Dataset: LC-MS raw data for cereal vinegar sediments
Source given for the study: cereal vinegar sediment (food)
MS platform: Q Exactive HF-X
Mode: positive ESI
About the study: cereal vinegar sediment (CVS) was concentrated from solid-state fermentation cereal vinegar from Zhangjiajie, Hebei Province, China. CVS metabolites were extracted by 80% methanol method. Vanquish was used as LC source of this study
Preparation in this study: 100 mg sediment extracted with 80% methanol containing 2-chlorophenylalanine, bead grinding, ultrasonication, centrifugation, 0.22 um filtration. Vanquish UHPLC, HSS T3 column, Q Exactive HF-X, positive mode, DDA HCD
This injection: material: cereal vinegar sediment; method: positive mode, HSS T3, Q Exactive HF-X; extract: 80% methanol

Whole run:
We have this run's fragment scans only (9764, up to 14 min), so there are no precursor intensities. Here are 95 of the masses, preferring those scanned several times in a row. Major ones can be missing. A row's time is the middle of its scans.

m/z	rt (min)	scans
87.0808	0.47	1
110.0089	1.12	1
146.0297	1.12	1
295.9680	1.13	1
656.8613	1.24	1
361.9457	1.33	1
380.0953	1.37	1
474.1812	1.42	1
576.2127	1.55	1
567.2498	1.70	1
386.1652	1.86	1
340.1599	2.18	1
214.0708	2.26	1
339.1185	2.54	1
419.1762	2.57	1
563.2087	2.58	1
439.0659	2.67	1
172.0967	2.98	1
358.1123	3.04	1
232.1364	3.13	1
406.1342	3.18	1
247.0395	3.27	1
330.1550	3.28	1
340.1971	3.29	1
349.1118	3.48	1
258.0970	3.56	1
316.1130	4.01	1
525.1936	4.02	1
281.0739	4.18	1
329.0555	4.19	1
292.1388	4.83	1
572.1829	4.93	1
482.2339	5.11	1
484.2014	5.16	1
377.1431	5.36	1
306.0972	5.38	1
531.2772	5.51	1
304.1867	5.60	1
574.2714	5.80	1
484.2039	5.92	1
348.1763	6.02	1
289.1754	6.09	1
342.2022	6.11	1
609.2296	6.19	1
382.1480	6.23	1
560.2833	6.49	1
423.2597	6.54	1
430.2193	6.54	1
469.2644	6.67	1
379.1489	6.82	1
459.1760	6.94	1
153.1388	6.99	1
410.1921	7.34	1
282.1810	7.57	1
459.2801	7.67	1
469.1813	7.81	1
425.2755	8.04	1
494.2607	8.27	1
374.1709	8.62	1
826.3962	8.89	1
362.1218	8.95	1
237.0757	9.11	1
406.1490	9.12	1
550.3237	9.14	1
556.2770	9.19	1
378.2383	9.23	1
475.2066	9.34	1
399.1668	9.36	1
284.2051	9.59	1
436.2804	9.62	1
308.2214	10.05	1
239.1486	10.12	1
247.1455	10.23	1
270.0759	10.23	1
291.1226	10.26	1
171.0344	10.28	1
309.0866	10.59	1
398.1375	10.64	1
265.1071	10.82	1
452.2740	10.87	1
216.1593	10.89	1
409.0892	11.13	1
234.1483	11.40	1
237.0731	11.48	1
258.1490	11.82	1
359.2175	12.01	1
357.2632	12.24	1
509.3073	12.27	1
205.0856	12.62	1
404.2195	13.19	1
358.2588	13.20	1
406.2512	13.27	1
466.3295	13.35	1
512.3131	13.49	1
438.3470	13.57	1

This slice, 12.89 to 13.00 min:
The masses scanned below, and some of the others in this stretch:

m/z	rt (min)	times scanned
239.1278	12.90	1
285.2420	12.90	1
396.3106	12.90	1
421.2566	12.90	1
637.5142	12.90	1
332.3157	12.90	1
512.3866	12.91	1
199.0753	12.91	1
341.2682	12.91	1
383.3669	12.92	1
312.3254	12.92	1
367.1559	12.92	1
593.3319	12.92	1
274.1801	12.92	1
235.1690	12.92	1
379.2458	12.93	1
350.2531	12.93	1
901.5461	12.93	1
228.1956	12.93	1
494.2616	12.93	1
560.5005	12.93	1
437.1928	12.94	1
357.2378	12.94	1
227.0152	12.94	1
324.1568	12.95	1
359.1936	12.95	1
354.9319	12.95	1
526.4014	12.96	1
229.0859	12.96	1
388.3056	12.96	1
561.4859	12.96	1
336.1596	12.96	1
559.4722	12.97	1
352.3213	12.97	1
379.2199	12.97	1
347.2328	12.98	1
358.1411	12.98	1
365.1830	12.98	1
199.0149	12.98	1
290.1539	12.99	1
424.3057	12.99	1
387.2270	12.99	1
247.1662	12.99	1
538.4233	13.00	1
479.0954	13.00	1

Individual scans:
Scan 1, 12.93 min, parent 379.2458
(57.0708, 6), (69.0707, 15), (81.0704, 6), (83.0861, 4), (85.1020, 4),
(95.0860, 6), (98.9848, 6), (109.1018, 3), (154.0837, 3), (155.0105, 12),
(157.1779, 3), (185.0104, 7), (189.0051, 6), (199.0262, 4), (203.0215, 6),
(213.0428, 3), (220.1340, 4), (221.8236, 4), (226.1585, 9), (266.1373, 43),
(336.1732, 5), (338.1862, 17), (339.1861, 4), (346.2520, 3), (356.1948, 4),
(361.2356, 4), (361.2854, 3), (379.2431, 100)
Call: By mass alone: 109.1018 C8H13+, 95.0860 C7H11+, 85.1020 C6H13+, 83.0861 C6H11+, 81.0704 C6H9+, 69.0707 C5H9+.

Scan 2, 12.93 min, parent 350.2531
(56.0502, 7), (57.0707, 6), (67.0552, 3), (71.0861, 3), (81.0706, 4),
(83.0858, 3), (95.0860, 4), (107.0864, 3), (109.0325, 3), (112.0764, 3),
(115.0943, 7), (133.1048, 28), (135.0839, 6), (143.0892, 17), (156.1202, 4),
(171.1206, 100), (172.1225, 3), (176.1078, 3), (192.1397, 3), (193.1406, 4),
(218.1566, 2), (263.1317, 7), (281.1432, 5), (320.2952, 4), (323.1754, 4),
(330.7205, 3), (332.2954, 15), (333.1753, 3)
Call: By mass alone: 57.0707 C4H9+, 56.0502 C3H6N+.

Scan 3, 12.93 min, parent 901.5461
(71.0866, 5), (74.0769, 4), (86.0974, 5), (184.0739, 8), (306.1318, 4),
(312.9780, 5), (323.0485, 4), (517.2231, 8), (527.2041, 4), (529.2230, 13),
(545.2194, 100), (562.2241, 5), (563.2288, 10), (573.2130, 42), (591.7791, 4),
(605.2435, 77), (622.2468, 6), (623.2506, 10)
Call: C55H73N4O7+; most likely C55H72N4O7 as [M+H]+. No structure assigned. (p = 0.84).
Peak formulas, by exact mass:
  71.0866 C5H11+
  86.0974 C5H12N+
  306.1318 C11H20N3O7+
  545.2194 C33H29N4O4+
  562.2241 C35H32NO6+
  623.2506 C35H35N4O7+

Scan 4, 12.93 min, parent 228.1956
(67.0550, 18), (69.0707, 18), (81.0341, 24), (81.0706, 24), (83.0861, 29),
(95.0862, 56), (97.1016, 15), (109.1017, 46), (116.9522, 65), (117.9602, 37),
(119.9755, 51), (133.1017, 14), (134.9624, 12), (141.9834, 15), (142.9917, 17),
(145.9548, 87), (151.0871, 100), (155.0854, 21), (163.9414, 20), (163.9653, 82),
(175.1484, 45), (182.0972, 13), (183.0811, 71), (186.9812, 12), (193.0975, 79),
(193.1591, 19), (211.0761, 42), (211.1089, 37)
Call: Best ion formula, uncertain: C13H26NO2+. Much of the strong signal is not assigned to this ion.

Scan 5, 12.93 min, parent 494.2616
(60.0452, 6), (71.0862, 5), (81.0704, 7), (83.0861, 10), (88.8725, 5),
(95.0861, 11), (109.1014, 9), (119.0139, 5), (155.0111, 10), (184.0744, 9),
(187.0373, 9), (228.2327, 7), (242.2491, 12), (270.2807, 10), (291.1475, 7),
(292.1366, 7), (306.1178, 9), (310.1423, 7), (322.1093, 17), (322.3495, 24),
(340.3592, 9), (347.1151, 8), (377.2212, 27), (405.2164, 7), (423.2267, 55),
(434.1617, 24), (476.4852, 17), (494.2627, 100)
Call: By mass alone: 109.1014 C8H13+, 95.0861 C7H11+, 83.0861 C6H11+, 81.0704 C6H9+, 71.0862 C5H11+, 60.0452 C2H6NO+.

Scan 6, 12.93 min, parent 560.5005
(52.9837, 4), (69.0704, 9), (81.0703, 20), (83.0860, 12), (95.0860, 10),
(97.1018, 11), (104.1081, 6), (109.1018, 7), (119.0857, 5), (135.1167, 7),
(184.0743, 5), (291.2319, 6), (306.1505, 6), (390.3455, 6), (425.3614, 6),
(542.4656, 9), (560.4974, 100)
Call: By mass alone: 119.0857 C9H11+, 109.1018 C8H13+, 97.1018 C7H13+, 95.0860 C7H11+, 83.0860 C6H11+, 81.0703 C6H9+, 69.0704 C5H9+.

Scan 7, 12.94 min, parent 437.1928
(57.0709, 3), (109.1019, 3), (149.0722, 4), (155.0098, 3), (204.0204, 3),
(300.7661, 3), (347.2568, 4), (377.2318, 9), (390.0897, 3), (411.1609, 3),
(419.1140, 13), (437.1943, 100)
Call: Best ion formula, uncertain: C24H30NaO6+. Another ion of the same compound would help confirm this.

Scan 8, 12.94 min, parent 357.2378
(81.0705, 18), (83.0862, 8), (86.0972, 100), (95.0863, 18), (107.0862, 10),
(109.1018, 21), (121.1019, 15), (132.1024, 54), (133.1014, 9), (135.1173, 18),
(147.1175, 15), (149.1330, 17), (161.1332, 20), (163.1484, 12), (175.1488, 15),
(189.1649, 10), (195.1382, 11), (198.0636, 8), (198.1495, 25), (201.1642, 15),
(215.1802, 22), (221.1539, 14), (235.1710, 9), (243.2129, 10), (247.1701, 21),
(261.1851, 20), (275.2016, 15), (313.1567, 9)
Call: Ranked ion formulas (unconfirmed): C18H33N2O5+, score 0.67. If right, neutral C18H32N2O5, [M+H]+. Under C18H33N2O5+: fragment formulas: 261.1851 C17H25O2+, 247.1701 C16H23O2+, 235.1710 C15H23O2+, 221.1539 C14H21O2+, 215.1802 C16H23+, 201.1642 C15H21+, 198.1495 C11H20NO2+, 195.1382 C12H19O2+, 189.1649 C14H21+, 175.1488 C13H19+, 163.1484 C12H19+, 161.1332 C12H17+, 149.1330 C11H17+, 147.1175 C11H15+, 135.1173 C10H15+, 133.1014 C10H13+, 132.1024 C6H14NO2+, 121.1019 C9H13+, 109.1018 C8H13+, 107.0862 C8H11+, 95.0863 C7H11+, 86.0972 C5H12N+, 83.0862 C6H11+, 81.0705 C6H9+.

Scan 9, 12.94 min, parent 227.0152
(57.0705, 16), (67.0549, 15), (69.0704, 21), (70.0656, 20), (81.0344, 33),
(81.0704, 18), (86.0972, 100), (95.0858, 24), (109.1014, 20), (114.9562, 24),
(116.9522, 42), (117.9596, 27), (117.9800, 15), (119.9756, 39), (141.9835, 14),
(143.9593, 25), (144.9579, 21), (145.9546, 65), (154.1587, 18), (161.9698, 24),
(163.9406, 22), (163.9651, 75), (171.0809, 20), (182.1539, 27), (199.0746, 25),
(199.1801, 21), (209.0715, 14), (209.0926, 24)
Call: No annotation.

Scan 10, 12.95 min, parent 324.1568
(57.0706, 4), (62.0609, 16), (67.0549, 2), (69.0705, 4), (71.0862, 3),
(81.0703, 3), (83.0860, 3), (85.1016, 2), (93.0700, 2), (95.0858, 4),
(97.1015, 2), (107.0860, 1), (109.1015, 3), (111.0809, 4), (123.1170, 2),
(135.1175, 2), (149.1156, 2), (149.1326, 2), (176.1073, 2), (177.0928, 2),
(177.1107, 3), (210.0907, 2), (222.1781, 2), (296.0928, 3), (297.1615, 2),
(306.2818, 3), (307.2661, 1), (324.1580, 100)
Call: By mass alone: 149.1326 C11H17+, 135.1175 C10H15+, 123.1170 C9H15+, 111.0809 C7H11O+, 109.1015 C8H13+, 107.0860 C8H11+, 97.1015 C7H13+, 95.0858 C7H11+, 93.0700 C7H9+, 85.1016 C6H13+, 83.0860 C6H11+, 81.0703 C6H9+, 71.0862 C5H11+, 69.0705 C5H9+, 67.0549 C5H7+, 62.0609 C2H8NO+, 57.0706 C4H9+. Ranked ion formulas (unconfirmed): C13H27NO6P+, score 0.08.

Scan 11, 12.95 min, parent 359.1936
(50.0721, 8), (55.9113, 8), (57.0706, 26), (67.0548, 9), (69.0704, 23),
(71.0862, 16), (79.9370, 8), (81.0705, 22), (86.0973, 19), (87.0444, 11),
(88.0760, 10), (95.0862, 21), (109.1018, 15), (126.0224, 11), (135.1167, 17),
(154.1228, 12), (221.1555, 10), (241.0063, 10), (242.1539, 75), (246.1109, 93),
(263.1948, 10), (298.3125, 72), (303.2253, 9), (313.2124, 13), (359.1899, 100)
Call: By mass alone: 109.1018 C8H13+, 95.0862 C7H11+, 88.0760 C4H10NO+, 87.0444 C4H7O2+, 86.0973 C5H12N+, 81.0705 C6H9+, 71.0862 C5H11+, 69.0704 C5H9+, 67.0548 C5H7+, 57.0706 C4H9+. Possible markers: 86.0973 (leucine or isoleucine immonium).

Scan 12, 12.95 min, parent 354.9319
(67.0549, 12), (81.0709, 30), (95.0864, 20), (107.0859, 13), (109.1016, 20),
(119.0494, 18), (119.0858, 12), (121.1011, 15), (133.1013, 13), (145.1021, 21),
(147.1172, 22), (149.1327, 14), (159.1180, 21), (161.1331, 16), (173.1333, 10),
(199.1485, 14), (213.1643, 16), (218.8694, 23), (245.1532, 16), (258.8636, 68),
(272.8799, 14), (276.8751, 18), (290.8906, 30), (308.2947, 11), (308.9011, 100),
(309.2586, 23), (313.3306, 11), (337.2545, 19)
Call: By mass alone: 149.1327 C11H17+, 147.1172 C11H15+, 145.1021 C11H13+, 133.1013 C10H13+, 119.0858 C9H11+, 109.1016 C8H13+, 107.0859 C8H11+, 95.0864 C7H11+, 67.0549 C5H7+.

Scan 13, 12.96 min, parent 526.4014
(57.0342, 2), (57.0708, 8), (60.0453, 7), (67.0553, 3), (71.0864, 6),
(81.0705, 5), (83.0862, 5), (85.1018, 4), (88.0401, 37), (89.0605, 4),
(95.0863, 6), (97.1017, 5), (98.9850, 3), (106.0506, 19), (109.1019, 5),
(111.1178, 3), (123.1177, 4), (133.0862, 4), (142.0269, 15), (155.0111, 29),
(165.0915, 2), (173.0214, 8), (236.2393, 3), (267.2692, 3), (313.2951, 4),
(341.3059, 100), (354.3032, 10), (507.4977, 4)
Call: By mass alone: 106.0506 C3H8NO3+, 95.0863 C7H11+, 88.0401 C3H6NO2+, 83.0862 C6H11+, 81.0705 C6H9+, 71.0864 C5H11+. Ranked ion formulas (unconfirmed): C30H57NO4P+, score 0.23.

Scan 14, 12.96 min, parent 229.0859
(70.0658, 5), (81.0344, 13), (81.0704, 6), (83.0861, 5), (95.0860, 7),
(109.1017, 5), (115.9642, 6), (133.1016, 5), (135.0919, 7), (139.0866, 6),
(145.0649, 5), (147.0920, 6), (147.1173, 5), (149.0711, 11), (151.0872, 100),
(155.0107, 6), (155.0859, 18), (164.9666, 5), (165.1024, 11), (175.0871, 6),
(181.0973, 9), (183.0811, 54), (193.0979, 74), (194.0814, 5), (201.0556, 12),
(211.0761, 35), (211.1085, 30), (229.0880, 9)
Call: Best ion formula, uncertain: C14H13O3+.

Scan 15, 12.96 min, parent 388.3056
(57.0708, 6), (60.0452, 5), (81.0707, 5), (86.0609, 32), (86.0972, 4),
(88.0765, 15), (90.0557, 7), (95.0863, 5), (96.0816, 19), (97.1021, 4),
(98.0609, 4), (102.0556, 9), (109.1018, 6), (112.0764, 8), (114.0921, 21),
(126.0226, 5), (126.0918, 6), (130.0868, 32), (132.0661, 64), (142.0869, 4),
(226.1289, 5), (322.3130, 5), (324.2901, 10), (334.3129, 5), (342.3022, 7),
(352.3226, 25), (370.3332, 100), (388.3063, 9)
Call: By mass alone: 132.0661 C5H10NO3+, 130.0868 C6H12NO2+, 126.0918 C7H12NO+, 114.0921 C6H12NO+, 112.0764 C6H10NO+, 109.1018 C8H13+, 102.0556 C4H8NO2+, 96.0816 C6H10N+, 95.0863 C7H11+, 90.0557 C3H8NO2+, 88.0765 C4H10NO+, 86.0609 C4H8NO+, 81.0707 C6H9+.

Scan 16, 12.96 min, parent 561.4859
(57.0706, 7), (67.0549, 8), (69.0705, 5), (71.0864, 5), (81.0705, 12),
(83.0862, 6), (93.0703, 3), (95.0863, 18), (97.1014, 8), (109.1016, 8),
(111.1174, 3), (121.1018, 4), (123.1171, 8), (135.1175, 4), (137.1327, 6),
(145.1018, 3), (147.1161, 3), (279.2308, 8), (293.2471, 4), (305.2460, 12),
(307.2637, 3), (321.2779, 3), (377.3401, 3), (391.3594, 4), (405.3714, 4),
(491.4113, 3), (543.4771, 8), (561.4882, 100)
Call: Losses from the precursor: H2O to 543.4771. By mass alone: 145.1018 C11H13+, 137.1327 C10H17+, 135.1175 C10H15+, 123.1171 C9H15+, 121.1018 C9H13+, 111.1174 C8H15+, 109.1016 C8H13+, 97.1014 C7H13+, 95.0863 C7H11+, 93.0703 C7H9+, 83.0862 C6H11+, 81.0705 C6H9+, 71.0864 C5H11+, 69.0705 C5H9+, 67.0549 C5H7+, 57.0706 C4H9+. Ranked ion formulas (unconfirmed): C34H66NaO4+, score 0.14.

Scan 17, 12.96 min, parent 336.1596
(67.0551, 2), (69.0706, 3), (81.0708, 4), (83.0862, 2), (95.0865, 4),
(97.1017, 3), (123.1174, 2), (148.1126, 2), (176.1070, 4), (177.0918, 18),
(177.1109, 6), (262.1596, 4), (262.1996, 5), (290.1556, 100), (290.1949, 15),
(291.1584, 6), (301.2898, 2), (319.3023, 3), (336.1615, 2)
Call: Best ion formula, uncertain: C21H22NO3+. (p = 0.63).
Peak formulas, by exact mass:
  177.0918 C11H13O2+
  262.1596 C19H20N+ (loss of C2H2O3)
  290.1556 C20H20NO+ (loss of CH2O2)
  336.1615 precursor

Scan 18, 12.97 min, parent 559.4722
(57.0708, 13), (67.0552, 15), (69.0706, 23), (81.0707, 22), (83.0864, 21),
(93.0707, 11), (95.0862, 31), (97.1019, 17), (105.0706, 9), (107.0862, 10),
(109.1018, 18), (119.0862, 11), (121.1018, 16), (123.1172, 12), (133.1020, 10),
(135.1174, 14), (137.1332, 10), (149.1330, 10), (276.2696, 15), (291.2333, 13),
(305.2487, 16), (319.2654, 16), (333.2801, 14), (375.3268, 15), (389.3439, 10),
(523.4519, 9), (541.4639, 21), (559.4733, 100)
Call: Ion formula C36H63O4+; adduct and structure open. (p = 0.98).
Peak formulas, by exact mass:
  57.0708 C4H9+
  67.0552 C5H7+
  69.0706 C5H9+
  81.0707 C6H9+
  83.0864 C6H11+
  93.0707 C7H9+
  95.0862 C7H11+
  97.1019 C7H13+
  105.0706 C8H9+
  107.0862 C8H11+
  109.1018 C8H13+
  119.0862 C9H11+
  121.1018 C9H13+
  123.1172 C9H15+
  133.1020 C10H13+
  135.1174 C10H15+
  137.1332 C10H17+
  149.1330 C11H17+
  291.2333 C19H31O2+
  305.2487 C20H33O2+
  319.2654 C21H35O2+
  333.2801 C22H37O2+
  375.3268 C25H43O2+
  389.3439 C26H45O2+
  523.4519 C36H59O2+ (loss of 2 H2O)
  541.4639 C36H61O3+ (loss of H2O)
  559.4733 precursor

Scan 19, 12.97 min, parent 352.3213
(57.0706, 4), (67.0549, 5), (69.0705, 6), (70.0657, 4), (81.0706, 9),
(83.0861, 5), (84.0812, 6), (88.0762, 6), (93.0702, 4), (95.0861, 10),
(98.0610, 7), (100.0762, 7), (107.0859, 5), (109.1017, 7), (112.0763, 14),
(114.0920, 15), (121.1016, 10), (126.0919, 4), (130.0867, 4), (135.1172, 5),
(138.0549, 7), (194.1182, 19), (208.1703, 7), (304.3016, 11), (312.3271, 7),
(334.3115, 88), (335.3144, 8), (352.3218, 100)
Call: Ion formula C22H42NO2+; adduct and structure open. (p = 0.99).
Peak formulas, by exact mass:
  57.0706 C4H9+
  67.0549 C5H7+
  69.0705 C5H9+
  70.0657 C4H8N+
  81.0706 C6H9+
  83.0861 C6H11+
  84.0812 C5H10N+
  88.0762 C4H10NO+
  93.0702 C7H9+
  95.0861 C7H11+
  98.0610 C5H8NO+
  100.0762 C5H10NO+
  107.0859 C8H11+
  109.1017 C8H13+
  112.0763 C6H10NO+
  114.0920 C6H12NO+
  121.1016 C9H13+
  126.0919 C7H12NO+
  130.0867 C6H12NO2+
  135.1172 C10H15+
  208.1703 C13H22NO+
  304.3016 C21H38N+ (loss of CH4O2)
  334.3115 C22H40NO+ (loss of H2O)
  352.3218 precursor

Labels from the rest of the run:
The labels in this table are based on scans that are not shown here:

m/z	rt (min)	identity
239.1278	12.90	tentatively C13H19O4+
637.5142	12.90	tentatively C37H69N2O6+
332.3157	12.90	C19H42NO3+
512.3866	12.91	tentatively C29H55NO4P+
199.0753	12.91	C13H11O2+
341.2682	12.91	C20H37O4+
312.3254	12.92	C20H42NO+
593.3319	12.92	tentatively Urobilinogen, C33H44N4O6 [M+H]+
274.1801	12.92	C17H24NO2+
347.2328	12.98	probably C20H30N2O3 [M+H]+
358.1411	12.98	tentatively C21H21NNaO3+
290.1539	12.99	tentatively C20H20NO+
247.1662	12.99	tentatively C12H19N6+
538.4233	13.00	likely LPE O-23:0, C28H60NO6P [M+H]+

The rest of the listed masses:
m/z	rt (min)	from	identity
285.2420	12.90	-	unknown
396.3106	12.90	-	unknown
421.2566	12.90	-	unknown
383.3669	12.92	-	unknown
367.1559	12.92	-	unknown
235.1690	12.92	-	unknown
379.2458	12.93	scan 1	unknown
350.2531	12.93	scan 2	unknown
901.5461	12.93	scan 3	probably C55H72N4O7 [M+H]+
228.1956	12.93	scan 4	tentatively C13H26NO2+ (the spectrum may be mixed)
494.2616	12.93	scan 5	unknown
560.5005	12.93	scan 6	unknown
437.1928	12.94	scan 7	tentatively C24H30NaO6+
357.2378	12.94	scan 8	unknown
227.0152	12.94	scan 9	unknown
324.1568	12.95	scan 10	unknown
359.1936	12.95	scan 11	unknown
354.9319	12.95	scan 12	unknown
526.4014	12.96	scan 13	unknown
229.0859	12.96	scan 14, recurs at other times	tentatively C14H13O3+ (perhaps background, or a peak's tail)
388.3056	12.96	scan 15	unknown
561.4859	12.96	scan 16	unknown
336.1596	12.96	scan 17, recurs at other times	tentatively C21H22NO3+ (perhaps background, or a peak's tail)
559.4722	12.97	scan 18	C36H63O4+
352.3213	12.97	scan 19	C22H42NO2+
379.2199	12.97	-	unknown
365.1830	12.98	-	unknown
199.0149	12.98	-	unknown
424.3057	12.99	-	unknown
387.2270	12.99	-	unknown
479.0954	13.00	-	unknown